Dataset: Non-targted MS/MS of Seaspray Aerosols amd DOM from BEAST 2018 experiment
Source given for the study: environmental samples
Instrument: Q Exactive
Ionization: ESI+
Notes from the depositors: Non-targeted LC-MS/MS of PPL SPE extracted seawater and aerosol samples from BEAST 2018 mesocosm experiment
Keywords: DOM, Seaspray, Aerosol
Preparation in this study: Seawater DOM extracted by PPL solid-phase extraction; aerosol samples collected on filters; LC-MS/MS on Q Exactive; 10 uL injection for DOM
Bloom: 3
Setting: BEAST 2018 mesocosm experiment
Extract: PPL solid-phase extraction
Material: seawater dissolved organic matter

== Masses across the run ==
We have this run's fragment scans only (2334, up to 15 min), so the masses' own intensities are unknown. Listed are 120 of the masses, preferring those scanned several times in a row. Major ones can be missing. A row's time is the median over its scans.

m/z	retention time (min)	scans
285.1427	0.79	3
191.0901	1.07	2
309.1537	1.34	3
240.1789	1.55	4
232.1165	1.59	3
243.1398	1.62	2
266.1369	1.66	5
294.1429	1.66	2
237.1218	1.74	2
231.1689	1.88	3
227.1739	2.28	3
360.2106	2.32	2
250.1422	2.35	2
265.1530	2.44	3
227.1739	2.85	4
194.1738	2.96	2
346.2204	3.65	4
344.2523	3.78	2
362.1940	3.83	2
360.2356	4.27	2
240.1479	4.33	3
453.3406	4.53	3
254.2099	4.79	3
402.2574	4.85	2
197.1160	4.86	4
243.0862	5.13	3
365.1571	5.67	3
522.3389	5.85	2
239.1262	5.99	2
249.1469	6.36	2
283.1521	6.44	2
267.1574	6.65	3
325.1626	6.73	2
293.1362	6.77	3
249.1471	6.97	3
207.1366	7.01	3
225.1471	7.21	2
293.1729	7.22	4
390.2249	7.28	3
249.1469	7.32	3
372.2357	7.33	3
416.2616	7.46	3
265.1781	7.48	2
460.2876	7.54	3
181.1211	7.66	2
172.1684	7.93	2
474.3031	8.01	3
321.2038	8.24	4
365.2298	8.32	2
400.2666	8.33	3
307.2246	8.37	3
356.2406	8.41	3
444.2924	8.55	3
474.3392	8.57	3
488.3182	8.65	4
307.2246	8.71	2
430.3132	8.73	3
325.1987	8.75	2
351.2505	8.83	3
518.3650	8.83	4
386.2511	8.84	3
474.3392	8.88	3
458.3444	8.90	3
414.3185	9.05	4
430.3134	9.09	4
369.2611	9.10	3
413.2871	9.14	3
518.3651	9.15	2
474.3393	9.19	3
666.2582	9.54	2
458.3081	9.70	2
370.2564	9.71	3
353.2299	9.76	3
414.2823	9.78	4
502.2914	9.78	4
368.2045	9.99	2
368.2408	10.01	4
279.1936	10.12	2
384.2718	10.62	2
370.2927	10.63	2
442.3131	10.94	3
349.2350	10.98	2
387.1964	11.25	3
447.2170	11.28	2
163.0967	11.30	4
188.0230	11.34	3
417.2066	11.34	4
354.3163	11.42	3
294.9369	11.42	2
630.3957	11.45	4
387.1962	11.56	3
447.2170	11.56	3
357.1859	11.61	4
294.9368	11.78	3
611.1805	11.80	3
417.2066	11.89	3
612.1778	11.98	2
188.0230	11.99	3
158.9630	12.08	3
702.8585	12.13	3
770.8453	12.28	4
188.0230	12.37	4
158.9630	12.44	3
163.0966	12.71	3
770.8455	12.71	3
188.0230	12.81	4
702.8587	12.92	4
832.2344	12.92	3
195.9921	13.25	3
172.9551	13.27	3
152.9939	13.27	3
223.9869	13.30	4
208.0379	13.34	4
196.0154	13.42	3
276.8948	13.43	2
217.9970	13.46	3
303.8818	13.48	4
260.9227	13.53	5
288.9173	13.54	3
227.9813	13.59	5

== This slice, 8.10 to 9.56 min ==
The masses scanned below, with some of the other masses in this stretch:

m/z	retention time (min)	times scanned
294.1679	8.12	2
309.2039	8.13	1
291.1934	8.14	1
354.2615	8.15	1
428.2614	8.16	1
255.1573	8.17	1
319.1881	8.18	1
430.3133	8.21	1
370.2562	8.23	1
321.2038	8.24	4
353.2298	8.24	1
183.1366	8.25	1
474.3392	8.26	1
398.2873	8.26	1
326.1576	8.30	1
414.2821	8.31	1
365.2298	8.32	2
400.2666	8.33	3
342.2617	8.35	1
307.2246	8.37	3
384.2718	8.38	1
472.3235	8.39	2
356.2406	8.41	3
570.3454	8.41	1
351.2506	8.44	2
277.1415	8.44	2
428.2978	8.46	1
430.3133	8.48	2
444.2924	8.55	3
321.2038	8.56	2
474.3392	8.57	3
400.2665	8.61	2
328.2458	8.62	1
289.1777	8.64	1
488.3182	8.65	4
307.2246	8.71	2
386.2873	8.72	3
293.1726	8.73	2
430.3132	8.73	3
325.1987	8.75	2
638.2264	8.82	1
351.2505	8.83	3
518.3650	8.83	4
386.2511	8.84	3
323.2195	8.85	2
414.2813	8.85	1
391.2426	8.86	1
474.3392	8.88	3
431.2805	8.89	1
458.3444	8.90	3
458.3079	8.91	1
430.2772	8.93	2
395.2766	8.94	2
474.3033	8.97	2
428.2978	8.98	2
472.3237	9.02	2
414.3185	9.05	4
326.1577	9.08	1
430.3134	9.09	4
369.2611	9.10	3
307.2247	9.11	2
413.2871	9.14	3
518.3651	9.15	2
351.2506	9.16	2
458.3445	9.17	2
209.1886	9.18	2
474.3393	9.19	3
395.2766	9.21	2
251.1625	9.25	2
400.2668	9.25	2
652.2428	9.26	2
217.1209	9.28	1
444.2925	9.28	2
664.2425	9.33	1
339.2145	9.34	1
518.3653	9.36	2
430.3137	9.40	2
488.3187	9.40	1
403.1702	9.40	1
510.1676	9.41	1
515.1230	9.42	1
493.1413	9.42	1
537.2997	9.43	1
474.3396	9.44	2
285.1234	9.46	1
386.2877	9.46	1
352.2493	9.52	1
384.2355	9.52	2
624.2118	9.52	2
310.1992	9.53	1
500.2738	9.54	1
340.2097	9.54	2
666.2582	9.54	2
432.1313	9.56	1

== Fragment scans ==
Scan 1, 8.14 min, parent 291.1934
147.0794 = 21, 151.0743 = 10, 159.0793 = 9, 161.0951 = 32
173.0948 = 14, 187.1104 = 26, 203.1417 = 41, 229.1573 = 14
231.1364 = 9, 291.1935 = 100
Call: Composition C18H27O3+; not identified further. Confidence 1.00.
Annotated peaks: 291.1935: precursor | 231.1364: C15H19O2+ (C3H8O lost) | 229.1573: C16H21O+ (C2H6O2 lost) | 203.1417: C14H19O+ (C4H8O2 lost) | 187.1104: C13H15O+ (C5H12O2 lost) | 173.0948: C12H13O+ (C6H14O2 lost) | 161.0951: C11H13O+ (C7H14O2 lost) | 159.0793: C11H11O+ (C7H16O2 lost) | 151.0743: C9H11O2+ (C9H16O lost) | 147.0794: C10H11O+ (C8H16O2 lost)

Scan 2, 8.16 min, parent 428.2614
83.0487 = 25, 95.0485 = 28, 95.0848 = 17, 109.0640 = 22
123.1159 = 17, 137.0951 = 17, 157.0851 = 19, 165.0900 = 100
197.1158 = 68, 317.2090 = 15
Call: C22H38NO7+; most likely C22H37NO7 as [M+H]+. No structure assigned. Confidence 0.88.
Annotated peaks: 317.2090: C20H29O3+ | 197.1158: C11H17O3+ | 165.0900: C10H13O2+ | 157.0851: C8H13O3+ | 137.0951: C9H13O+ | 123.1159: C9H15+ | 109.0640: C7H9O+ | 95.0848: C7H11+ | 95.0485: C6H7O+ | 83.0487: C5H7O+

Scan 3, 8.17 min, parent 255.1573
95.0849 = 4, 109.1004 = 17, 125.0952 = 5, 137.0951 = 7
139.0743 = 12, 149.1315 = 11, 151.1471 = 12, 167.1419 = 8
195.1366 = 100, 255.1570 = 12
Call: Composition C14H23O4+; not identified further. Confidence 0.99.
Annotated peaks: 255.1570: precursor | 195.1366: C12H19O2+ (C2H4O2 lost) | 167.1419: C11H19O+ (C3H4O3 lost) | 151.1471: C11H19+ (C3H4O4 lost) | 149.1315: C11H17+ (C3H6O4 lost) | 139.0743: C8H11O2+ (C6H12O2 lost) | 137.0951: C9H13O+ (C5H10O3 lost) | 125.0952: C8H13O+ (C6H10O3 lost) | 109.1004: C8H13+ (C6H10O4 lost) | 95.0849: C7H11+ (C7H12O4 lost)

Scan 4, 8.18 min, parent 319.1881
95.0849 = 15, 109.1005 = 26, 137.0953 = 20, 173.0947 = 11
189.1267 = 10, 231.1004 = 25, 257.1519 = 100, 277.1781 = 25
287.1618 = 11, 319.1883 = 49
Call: Composition C19H27O4+; not identified further. Confidence 1.00.
Annotated peaks: 319.1883: precursor | 287.1618: C18H23O3+ (CH4O lost) | 277.1781: C17H25O3+ (C2H2O lost) | 257.1519: C17H21O2+ (C2H6O2 lost) | 231.1004: C14H15O3+ (C5H12O lost) | 189.1267: C13H17O+ (C6H10O3 lost) | 173.0947: C12H13O+ (C7H14O3 lost) | 137.0953: C9H13O+ (C10H14O3 lost) | 109.1005: C8H13+ | 95.0849: C7H11+

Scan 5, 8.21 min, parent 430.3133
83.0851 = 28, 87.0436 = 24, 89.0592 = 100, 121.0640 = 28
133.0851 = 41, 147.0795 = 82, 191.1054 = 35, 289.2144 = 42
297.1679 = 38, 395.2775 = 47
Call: C23H44NO6+; most likely C23H40O6 as [M+NH4]+. No structure assigned. Confidence 0.99.
Annotated peaks: 395.2775: C23H39O5+ (H2O + NH3 lost) | 191.1054: C12H15O2+ | 147.0795: C10H11O+ | 121.0640: C8H9O+ | 87.0436: C4H7O2+ | 83.0851: C6H11+

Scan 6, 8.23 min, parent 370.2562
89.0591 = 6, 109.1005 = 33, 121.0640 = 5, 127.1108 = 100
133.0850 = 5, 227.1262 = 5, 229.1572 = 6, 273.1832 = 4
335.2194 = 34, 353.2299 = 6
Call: Composition C20H36NO5+; not identified further. Confidence 1.00.
Annotated peaks: 353.2299: C20H33O5+ (NH3 lost) | 335.2194: C20H31O4+ (H2O + NH3 lost) | 227.1262: C12H19O4+ (C8H17NO lost) | 127.1108: C8H15O+ | 121.0640: C8H9O+ | 109.1005: C8H13+

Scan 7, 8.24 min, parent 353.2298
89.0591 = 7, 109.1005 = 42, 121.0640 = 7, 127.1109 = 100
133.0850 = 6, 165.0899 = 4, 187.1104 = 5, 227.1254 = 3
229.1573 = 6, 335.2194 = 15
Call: Composition C20H33O5+; not identified further. Confidence 1.00.
Annotated peaks: 335.2194: C20H31O4+ (H2O lost) | 187.1104: C13H15O+ | 127.1109: C8H15O+ | 121.0640: C8H9O+ | 109.1005: C8H13+

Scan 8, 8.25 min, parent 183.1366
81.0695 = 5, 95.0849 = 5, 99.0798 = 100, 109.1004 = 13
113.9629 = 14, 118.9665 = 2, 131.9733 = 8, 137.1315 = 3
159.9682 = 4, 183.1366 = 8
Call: Composition C11H19O2+; not identified further. Confidence 0.99.
Annotated peaks: 183.1366: precursor | 109.1004: C8H13+ (C3H6O2 lost) | 99.0798: C6H11O+ (C5H8O lost) | 95.0849: C7H11+ (C4H8O2 lost) | 81.0695: C6H9+ (C5H10O2 lost)

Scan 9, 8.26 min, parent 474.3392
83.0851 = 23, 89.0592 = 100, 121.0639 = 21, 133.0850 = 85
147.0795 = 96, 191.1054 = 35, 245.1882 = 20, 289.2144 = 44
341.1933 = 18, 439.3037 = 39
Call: C25H48NO7+; most likely C25H44O7 as [M+NH4]+. No structure assigned. Confidence 0.99.
Annotated peaks: 439.3037: C25H43O6+ (H2O + NH3 lost) | 245.1882: C17H25O+ | 191.1054: C12H15O2+ | 147.0795: C10H11O+ | 121.0639: C8H9O+ | 83.0851: C6H11+

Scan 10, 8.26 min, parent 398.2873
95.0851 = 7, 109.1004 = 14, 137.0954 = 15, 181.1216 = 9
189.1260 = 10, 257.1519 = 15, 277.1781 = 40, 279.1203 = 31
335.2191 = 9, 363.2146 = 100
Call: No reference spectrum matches. No confident formula. By mass alone: 137.0954 C9H13O+, 109.1004 C8H13+, 95.0851 C7H11+.

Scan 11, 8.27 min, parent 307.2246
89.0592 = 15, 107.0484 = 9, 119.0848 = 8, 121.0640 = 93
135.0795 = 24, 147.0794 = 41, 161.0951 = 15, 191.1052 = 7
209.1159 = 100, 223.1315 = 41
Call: Composition C19H31O3+; not identified further. Confidence 1.00.
Annotated peaks: 223.1315: C13H19O3+ (C6H12 lost) | 209.1159: C12H17O3+ (C7H14 lost) | 191.1052: C12H15O2+ (C7H16O lost) | 161.0951: C11H13O+ (C8H18O2 lost) | 147.0794: C10H11O+ (C9H20O2 lost) | 135.0795: C9H11O+ (C10H20O2 lost) | 121.0640: C8H9O+ (C11H22O2 lost) | 119.0848: C9H11+ (C10H20O3 lost) | 107.0484: C7H7O+

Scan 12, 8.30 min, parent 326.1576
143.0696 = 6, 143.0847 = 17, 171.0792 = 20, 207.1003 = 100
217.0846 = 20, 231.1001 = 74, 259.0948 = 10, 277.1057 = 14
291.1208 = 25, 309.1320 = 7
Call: C16H24NO6+; most likely C16H20O6 as [M+NH4]+. No structure assigned. Confidence 1.00.
Annotated peaks: 309.1320: C16H21O6+ (NH3 lost) | 291.1208: C16H19O5+ (H2O + NH3 lost) | 277.1057: C15H17O5+ | 259.0948: C15H15O4+ | 231.1001: C14H15O3+ | 217.0846: C13H13O3+ | 207.1003: C12H15O3+ (C4H9NO3 lost) | 171.0792: C12H11O+ | 143.0847: C11H11+ (C5H13NO6 lost) | 143.0696: C7H11O3+ (C9H13NO3 lost)

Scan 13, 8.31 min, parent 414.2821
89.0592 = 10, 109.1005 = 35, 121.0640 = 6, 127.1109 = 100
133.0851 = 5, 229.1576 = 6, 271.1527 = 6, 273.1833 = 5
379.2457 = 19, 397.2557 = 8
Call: C22H40NO6+; most likely C22H36O6 as [M+NH4]+. No structure assigned. Confidence 0.99.
Annotated peaks: 397.2557: C22H37O6+ (NH3 lost) | 379.2457: C22H35O5+ (H2O + NH3 lost) | 271.1527: C14H23O5+ (C8H17NO lost) | 127.1109: C8H15O+ | 121.0640: C8H9O+ | 109.1005: C8H13+

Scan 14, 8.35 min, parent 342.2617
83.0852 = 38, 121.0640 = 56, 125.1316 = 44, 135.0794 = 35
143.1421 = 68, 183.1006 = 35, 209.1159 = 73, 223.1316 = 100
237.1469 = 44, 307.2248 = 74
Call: C19H36NO4+; most likely C19H32O4 as [M+NH4]+. No structure assigned. Confidence 0.97.
Annotated peaks: 307.2248: C19H31O3+ (H2O + NH3 lost) | 183.1006: C10H15O3+ (C9H21NO lost) | 143.1421: C9H19O+ (C10H17NO3 lost) | 135.0794: C9H11O+ | 125.1316: C9H17+ | 121.0640: C8H9O+ | 83.0852: C6H11+

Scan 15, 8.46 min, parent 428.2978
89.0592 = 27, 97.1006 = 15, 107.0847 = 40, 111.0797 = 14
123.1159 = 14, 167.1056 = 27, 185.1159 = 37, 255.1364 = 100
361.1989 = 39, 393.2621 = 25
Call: Tentative composition C23H42NO6+. Confidence 0.65.
Annotated peaks: 393.2621: C23H37O5+ (H2O + NH3 lost) | 185.1159: C10H17O3+ | 167.1056: C10H15O2+ | 123.1159: C9H15+ | 111.0797: C7H11O+ | 107.0847: C8H11+ | 97.1006: C7H13+

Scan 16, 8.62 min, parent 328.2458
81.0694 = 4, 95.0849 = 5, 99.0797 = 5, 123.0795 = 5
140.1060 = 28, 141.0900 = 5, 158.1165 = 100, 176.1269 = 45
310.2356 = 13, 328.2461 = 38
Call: Level 3: C18H33NO4 | [M+H]+ | CC(C)CC1NC(=O)CCCCCCCC(C)OC(=O)CC1O or isomer.
Annotated peaks: 328.2461: precursor | 310.2356: C18H32NO3+ (H2O lost) | 176.1269: C8H18NO3+ (C10H16O lost) | 158.1165: C8H16NO2+ (C10H18O2 lost) | 140.1060: C8H14NO+ (C10H20O3 lost) | 123.0795: C8H11O+

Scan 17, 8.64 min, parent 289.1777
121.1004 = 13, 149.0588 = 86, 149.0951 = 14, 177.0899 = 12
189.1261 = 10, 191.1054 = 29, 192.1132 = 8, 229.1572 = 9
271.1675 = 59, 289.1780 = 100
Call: Composition C18H25O3+; not identified further. Confidence 1.00.
Annotated peaks: 289.1780: precursor | 271.1675: C18H23O2+ (H2O lost) | 229.1572: C16H21O+ (C2H4O2 lost) | 191.1054: C12H15O2+ (C6H10O lost) | 189.1261: C13H17O+ (C5H8O2 lost) | 177.0899: C11H13O2+ (C7H12O lost) | 149.0951: C10H13O+ (C8H12O2 lost) | 149.0588: C9H9O2+ (C9H16O lost) | 121.1004: C9H13+ (C9H12O3 lost)

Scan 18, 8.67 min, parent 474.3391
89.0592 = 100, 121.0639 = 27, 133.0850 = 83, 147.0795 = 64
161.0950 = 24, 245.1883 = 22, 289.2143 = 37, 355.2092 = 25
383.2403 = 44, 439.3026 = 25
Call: C25H48NO7+; most likely C25H44O7 as [M+NH4]+. No structure assigned. Confidence 0.99.
Annotated peaks: 439.3026: C25H43O6+ (H2O + NH3 lost) | 245.1883: C17H25O+ | 161.0950: C11H13O+ | 147.0795: C10H11O+ | 121.0639: C8H9O+

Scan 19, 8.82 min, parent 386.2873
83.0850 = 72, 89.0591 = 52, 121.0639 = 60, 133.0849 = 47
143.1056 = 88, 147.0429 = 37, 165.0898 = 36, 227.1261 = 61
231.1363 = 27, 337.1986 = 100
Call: C21H40NO5+; most likely C21H36O5 as [M+NH4]+. No structure assigned. Confidence 0.91.
Annotated peaks: 227.1261: C12H19O4+ (C9H21NO lost) | 165.0898: C10H13O2+ | 147.0429: C9H7O2+ | 143.1056: C8H15O2+ | 121.0639: C8H9O+ | 83.0850: C6H11+

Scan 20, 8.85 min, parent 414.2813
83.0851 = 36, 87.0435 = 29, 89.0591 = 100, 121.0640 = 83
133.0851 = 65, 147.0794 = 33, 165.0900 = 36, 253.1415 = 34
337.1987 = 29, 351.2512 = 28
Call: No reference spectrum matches. Tentative formulas, best first: C22H40NO6+, score 0.20. By mass alone: 165.0900 C10H13O2+, 133.0851 C6H13O3+, 121.0640 C8H9O+, 89.0591 C4H9O2+, 87.0435 C4H7O2+, 83.0851 C6H11+. Commonly read as 133.0851 (polyethylene glycol unit), 89.0591 (polyethylene glycol unit), though other structures fit.

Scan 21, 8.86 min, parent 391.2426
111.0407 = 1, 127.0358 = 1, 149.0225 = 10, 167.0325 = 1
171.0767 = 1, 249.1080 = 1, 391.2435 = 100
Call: C21H36NaO5+; most likely C21H36O5 as [M+Na]+. No structure assigned. Confidence 0.81.
Annotated peaks: 391.2435: precursor | 249.1080: C12H18NaO4+ (C9H18O lost) | 171.0767: C10H12NaO+ | 167.0325: C8H7O4+ | 149.0225: C8H5O3+ | 127.0358: C4H8NaO3+ | 111.0407: C4H8NaO2+
Possible structures for C21H36O5 [M+Na]+ (probability): CCCCCCCc1ccc(OCCOCCOCCOCCO)cc1 (in silico), p=0.08 | 3-[2-hydroxy-3-(4-nonylphenoxy)propoxy]propane-1,2-diol, CCCCCCCCCc1ccc(OCC(O)COCC(O)CO)cc1, p=0.04 | OCCCCCCCCCc1ccc(OCCOCCOCCO)cc1 (in silico), p=0.03 | none of these, p=0.85

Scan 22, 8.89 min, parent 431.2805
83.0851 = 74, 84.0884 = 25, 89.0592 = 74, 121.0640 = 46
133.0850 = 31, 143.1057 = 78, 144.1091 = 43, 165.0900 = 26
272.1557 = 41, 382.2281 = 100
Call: C22H40NO7+; most likely C22H36O7 as [M+NH4]+. No structure assigned. What was isolated is the M+1 isotope of that ion. Confidence 0.81.

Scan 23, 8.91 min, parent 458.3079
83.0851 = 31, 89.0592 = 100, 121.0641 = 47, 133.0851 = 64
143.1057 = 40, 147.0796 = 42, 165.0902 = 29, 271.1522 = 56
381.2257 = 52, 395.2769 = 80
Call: Tentative composition C24H44NO7+. Confidence 0.57.
Annotated peaks: 395.2769: C23H39O5+ (CH5NO2 lost) | 381.2257: C21H33O6+ | 271.1522: C14H23O5+ (C10H21NO2 lost) | 165.0902: C10H13O2+ | 147.0796: C10H11O+ | 143.1057: C8H15O2+ | 121.0641: C8H9O+ | 83.0851: C6H11+

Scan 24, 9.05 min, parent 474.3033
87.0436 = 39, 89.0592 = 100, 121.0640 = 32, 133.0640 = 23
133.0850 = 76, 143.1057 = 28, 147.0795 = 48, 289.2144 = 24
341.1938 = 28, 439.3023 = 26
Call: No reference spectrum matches. Tentative formulas, best first: C24H44NO8+, score 0.66. If right, neutral C24H40O8, [M+NH4]+. Under C24H44NO8+: assigned product ions: 341.1938 C18H29O6+, 147.0795 C10H11O+, 143.1057 C8H15O2+, 133.0850 C6H13O3+, 133.0640 C9H9O+, 121.0640 C8H9O+, 89.0592 C4H9O2+, 87.0436 C4H7O2+.

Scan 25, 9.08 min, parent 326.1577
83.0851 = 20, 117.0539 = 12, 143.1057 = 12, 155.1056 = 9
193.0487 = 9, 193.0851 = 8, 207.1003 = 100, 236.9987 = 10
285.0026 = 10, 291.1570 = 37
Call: Tentative composition C16H24NO6+. Confidence 0.57.
Annotated peaks: 207.1003: C12H15O3+ (C4H9NO3 lost) | 193.0851: C11H13O3+ (C5H11NO3 lost) | 193.0487: C10H9O4+ (C6H15NO2 lost) | 155.1056: C9H15O2+ (C7H9NO4 lost) | 143.1057: C8H15O2+ (C8H9NO4 lost) | 117.0539: C5H9O3+ | 83.0851: C6H11+

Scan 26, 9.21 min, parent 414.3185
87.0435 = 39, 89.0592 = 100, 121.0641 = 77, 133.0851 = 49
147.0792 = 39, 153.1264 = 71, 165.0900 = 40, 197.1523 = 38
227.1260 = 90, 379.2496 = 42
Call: C23H44NO5+; most likely C23H40O5 as [M+NH4]+. No structure assigned. Confidence 0.89.
Annotated peaks: 227.1260: C12H19O4+ (C11H25NO lost) | 197.1523: C12H21O2+ | 165.0900: C10H13O2+ | 153.1264: C10H17O+ | 147.0792: C10H11O+ | 121.0641: C8H9O+ | 87.0435: C4H7O2+

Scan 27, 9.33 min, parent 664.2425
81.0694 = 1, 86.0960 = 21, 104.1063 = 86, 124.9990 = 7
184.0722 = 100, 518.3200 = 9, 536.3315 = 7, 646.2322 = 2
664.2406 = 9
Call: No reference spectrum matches. No confident formula. By mass alone: 104.1063 C5H14NO+, 86.0960 C5H12N+. Commonly read as 104.1063 (choline), though other structures fit.

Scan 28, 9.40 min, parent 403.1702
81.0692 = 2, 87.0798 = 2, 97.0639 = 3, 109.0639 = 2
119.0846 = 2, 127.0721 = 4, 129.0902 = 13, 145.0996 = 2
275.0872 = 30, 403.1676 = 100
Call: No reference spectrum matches. Tentative formulas, best first: C20H28NaO7+, score 0.24. By mass alone: 129.0902 C7H13O2+, 119.0846 C9H11+, 109.0639 C7H9O+, 97.0639 C6H9O+, 87.0798 C5H11O+, 81.0692 C6H9+.

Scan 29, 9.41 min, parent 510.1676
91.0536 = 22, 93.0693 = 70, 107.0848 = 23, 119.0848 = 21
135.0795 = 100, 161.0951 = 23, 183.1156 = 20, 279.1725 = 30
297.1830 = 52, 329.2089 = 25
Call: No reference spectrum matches. No confident formula. By mass alone: 135.0795 C9H11O+, 119.0848 C9H11+, 107.0848 C8H11+, 93.0693 C7H9+, 91.0536 C7H7+. Commonly read as 91.0536 (benzyl or tropylium), though other structures fit.

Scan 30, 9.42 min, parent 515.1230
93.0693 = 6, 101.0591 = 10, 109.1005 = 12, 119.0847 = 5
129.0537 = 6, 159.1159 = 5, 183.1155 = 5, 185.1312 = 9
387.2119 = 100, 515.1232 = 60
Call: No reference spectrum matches. No confident formula. By mass alone: 159.1159 C12H15+, 129.0537 C6H9O3+, 109.1005 C8H13+, 101.0591 C5H9O2+, 93.0693 C7H9+.

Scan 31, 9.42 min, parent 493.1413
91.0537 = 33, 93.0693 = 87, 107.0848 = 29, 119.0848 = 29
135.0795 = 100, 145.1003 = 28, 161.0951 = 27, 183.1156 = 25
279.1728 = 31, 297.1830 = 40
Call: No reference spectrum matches. Tentative formulas, best first: C22H25N2O11+, score 0.18; C28H27Cl2N2O2+, score 0.11. By mass alone: 145.1003 C11H13+, 135.0795 C9H11O+, 119.0848 C9H11+, 107.0848 C8H11+, 93.0693 C7H9+, 91.0537 C7H7+. Commonly read as 91.0537 (benzyl or tropylium), though other structures fit.

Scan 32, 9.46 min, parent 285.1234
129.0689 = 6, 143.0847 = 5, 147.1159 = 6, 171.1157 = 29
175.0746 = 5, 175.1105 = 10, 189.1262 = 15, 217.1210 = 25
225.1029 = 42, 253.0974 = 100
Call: Tentative composition C15H22ClO3+. Confidence 0.64.
Annotated peaks: 253.0974: C14H18ClO2+ (CH4O lost) | 225.1029: C13H18ClO+ (C2H4O2 lost) | 217.1210: C14H17O2+ | 189.1262: C13H17O+ (C2H5ClO2 lost) | 175.1105: C12H15O+ (C3H7ClO2 lost) | 171.1157: C13H15+ | 147.1159: C11H15+ (C4H7ClO3 lost) | 143.0847: C11H11+ | 129.0689: C10H9+

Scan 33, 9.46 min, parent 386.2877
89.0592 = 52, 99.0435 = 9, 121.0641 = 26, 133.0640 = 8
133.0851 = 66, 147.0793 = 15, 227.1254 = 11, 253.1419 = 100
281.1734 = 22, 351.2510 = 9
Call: C21H40NO5+; most likely C21H36O5 as [M+NH4]+. No structure assigned. Confidence 0.98.
Annotated peaks: 351.2510: C21H35O4+ (H2O + NH3 lost) | 227.1254: C12H19O4+ (C9H21NO lost) | 147.0793: C10H11O+ | 133.0640: C9H9O+ | 121.0641: C8H9O+ | 99.0435: C5H7O2+

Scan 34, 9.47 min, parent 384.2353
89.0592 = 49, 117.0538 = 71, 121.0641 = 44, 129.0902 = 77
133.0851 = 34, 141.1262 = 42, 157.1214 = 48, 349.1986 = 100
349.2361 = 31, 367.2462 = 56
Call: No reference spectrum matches. Tentative formulas, best first: C20H34NO6+, score 0.70. Under C20H34NO6+: fragments: 349.1986 C20H29O5+, 157.1214 C9H17O2+, 141.1262 C9H17O+, 133.0851 C6H13O3+, 129.0902 C7H13O2+, 121.0641 C8H9O+, 117.0538 C5H9O3+, 89.0592 C4H9O2+. Mass differences fit H2O + NH3 to 349.1986.

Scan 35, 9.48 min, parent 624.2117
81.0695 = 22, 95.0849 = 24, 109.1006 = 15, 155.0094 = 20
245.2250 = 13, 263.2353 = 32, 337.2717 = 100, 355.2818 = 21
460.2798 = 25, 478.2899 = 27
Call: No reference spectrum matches. No confident formula. By mass alone: 109.1006 C8H13+, 95.0849 C7H11+, 81.0695 C6H9+.

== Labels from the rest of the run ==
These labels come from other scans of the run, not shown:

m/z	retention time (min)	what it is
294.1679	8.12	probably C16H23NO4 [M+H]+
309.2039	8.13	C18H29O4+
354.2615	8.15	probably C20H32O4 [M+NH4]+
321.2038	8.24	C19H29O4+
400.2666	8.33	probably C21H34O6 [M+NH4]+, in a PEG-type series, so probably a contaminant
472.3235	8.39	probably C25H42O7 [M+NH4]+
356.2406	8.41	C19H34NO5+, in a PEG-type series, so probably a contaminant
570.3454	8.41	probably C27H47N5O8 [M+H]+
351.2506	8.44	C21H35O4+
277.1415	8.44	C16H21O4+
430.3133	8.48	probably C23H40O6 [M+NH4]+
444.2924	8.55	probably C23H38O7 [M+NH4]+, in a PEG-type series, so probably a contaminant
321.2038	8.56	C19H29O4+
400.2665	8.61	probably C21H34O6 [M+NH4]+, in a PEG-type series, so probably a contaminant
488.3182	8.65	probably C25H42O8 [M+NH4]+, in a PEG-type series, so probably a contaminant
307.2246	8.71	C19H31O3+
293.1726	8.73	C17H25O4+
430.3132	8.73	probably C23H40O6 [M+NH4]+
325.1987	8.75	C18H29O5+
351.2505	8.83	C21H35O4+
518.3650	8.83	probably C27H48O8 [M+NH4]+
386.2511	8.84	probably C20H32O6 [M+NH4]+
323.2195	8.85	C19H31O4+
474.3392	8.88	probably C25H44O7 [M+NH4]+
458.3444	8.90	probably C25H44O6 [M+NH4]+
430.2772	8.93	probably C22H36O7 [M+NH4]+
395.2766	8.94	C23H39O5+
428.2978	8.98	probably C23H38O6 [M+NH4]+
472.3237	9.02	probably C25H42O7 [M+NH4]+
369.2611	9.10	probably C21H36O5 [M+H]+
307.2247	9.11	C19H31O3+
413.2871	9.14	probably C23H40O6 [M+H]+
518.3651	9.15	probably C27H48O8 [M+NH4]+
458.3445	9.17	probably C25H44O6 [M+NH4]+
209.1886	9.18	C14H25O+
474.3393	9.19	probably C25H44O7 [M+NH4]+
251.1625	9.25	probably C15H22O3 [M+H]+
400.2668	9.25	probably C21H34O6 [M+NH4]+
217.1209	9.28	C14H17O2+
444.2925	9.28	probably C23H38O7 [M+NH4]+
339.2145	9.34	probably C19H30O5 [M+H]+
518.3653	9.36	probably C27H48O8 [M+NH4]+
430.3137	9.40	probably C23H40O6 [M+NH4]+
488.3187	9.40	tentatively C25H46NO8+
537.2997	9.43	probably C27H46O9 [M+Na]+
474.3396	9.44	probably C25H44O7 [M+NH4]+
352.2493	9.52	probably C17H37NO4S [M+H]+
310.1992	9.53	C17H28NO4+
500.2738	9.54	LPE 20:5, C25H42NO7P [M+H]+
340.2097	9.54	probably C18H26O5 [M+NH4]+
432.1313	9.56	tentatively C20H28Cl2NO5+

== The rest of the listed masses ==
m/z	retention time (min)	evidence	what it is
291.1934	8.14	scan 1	C18H27O3+
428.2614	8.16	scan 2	probably C22H37NO7 [M+H]+
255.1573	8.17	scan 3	C14H23O4+
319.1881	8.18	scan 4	C19H27O4+
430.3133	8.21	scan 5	probably C23H40O6 [M+NH4]+
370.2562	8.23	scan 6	C20H36NO5+
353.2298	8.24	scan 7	C20H33O5+
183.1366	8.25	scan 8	C11H19O2+
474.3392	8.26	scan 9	probably C25H44O7 [M+NH4]+
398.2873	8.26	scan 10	unlabelled
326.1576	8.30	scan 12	probably C16H20O6 [M+NH4]+
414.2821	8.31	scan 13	probably C22H36O6 [M+NH4]+
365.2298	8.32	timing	probably [M+H-H2O]+ of the molecule that gives 400.2666 (C21H34O6), in a PEG-type series, so probably a contaminant
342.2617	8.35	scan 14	probably C19H32O4 [M+NH4]+
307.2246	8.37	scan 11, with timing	probably [M+H-H2O]+ of the molecule that gives 342.2617 (C19H32O4)
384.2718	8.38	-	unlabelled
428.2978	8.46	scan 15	tentatively C23H42NO6+
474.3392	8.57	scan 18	probably C25H44O7 [M+NH4]+
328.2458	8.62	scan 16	tentatively CC(C)CC1NC(=O)CCCCCCCC(C)OC(=O)CC1O or an isomer, C18H33NO4 [M+H]+
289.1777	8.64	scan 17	C18H25O3+
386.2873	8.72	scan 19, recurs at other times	probably C21H36O5 [M+NH4]+ (perhaps background, or a peak's tail)
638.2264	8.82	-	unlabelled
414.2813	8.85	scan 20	unlabelled
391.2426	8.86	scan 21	probably C21H36O5 [M+Na]+
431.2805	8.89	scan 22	perhaps an isotope peak of C22H40NO7+
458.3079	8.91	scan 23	tentatively C24H44NO7+
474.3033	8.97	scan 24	unlabelled
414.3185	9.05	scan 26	probably C23H40O5 [M+NH4]+
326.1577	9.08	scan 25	tentatively C16H24NO6+
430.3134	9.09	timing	probably [M+NH4]+ of the molecule that gives 413.2871 (C23H40O6)
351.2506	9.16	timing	probably [M+H-H2O]+ of the molecule that gives 369.2611 (C21H36O5)
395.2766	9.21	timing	probably [M+H-H2O]+ of the molecule that gives 413.2871 (C23H40O6)
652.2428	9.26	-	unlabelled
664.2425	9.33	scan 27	unlabelled
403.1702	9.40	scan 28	unlabelled
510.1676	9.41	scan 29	unlabelled
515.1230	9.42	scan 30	unlabelled
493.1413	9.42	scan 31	unlabelled
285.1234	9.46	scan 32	tentatively C15H22ClO3+
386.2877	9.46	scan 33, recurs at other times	probably C21H36O5 [M+NH4]+ (perhaps background, or a peak's tail)
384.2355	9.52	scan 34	unlabelled
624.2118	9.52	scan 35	unlabelled
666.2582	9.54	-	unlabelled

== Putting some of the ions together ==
- At 8.33 min, 2 masses probably come from one molecule, C21H34O6, in a PEG-type series, so probably a contaminant: 400.2666 [M+NH4]+ and 365.2298 [M+H-H2O]+.
- At 8.35 min, 2 masses probably come from one molecule, C19H32O4: 342.2617 [M+NH4]+ and 307.2246 [M+H-H2O]+.
- At 9.10 min, 2 masses probably come from one molecule, C21H36O5: 369.2611 [M+H]+ and 351.2506 [M+H-H2O]+.
- At 9.14 min, 3 masses probably come from one molecule, C23H40O6: 413.2871 [M+H]+, 430.3134 [M+NH4]+ and 395.2766 [M+H-H2O]+.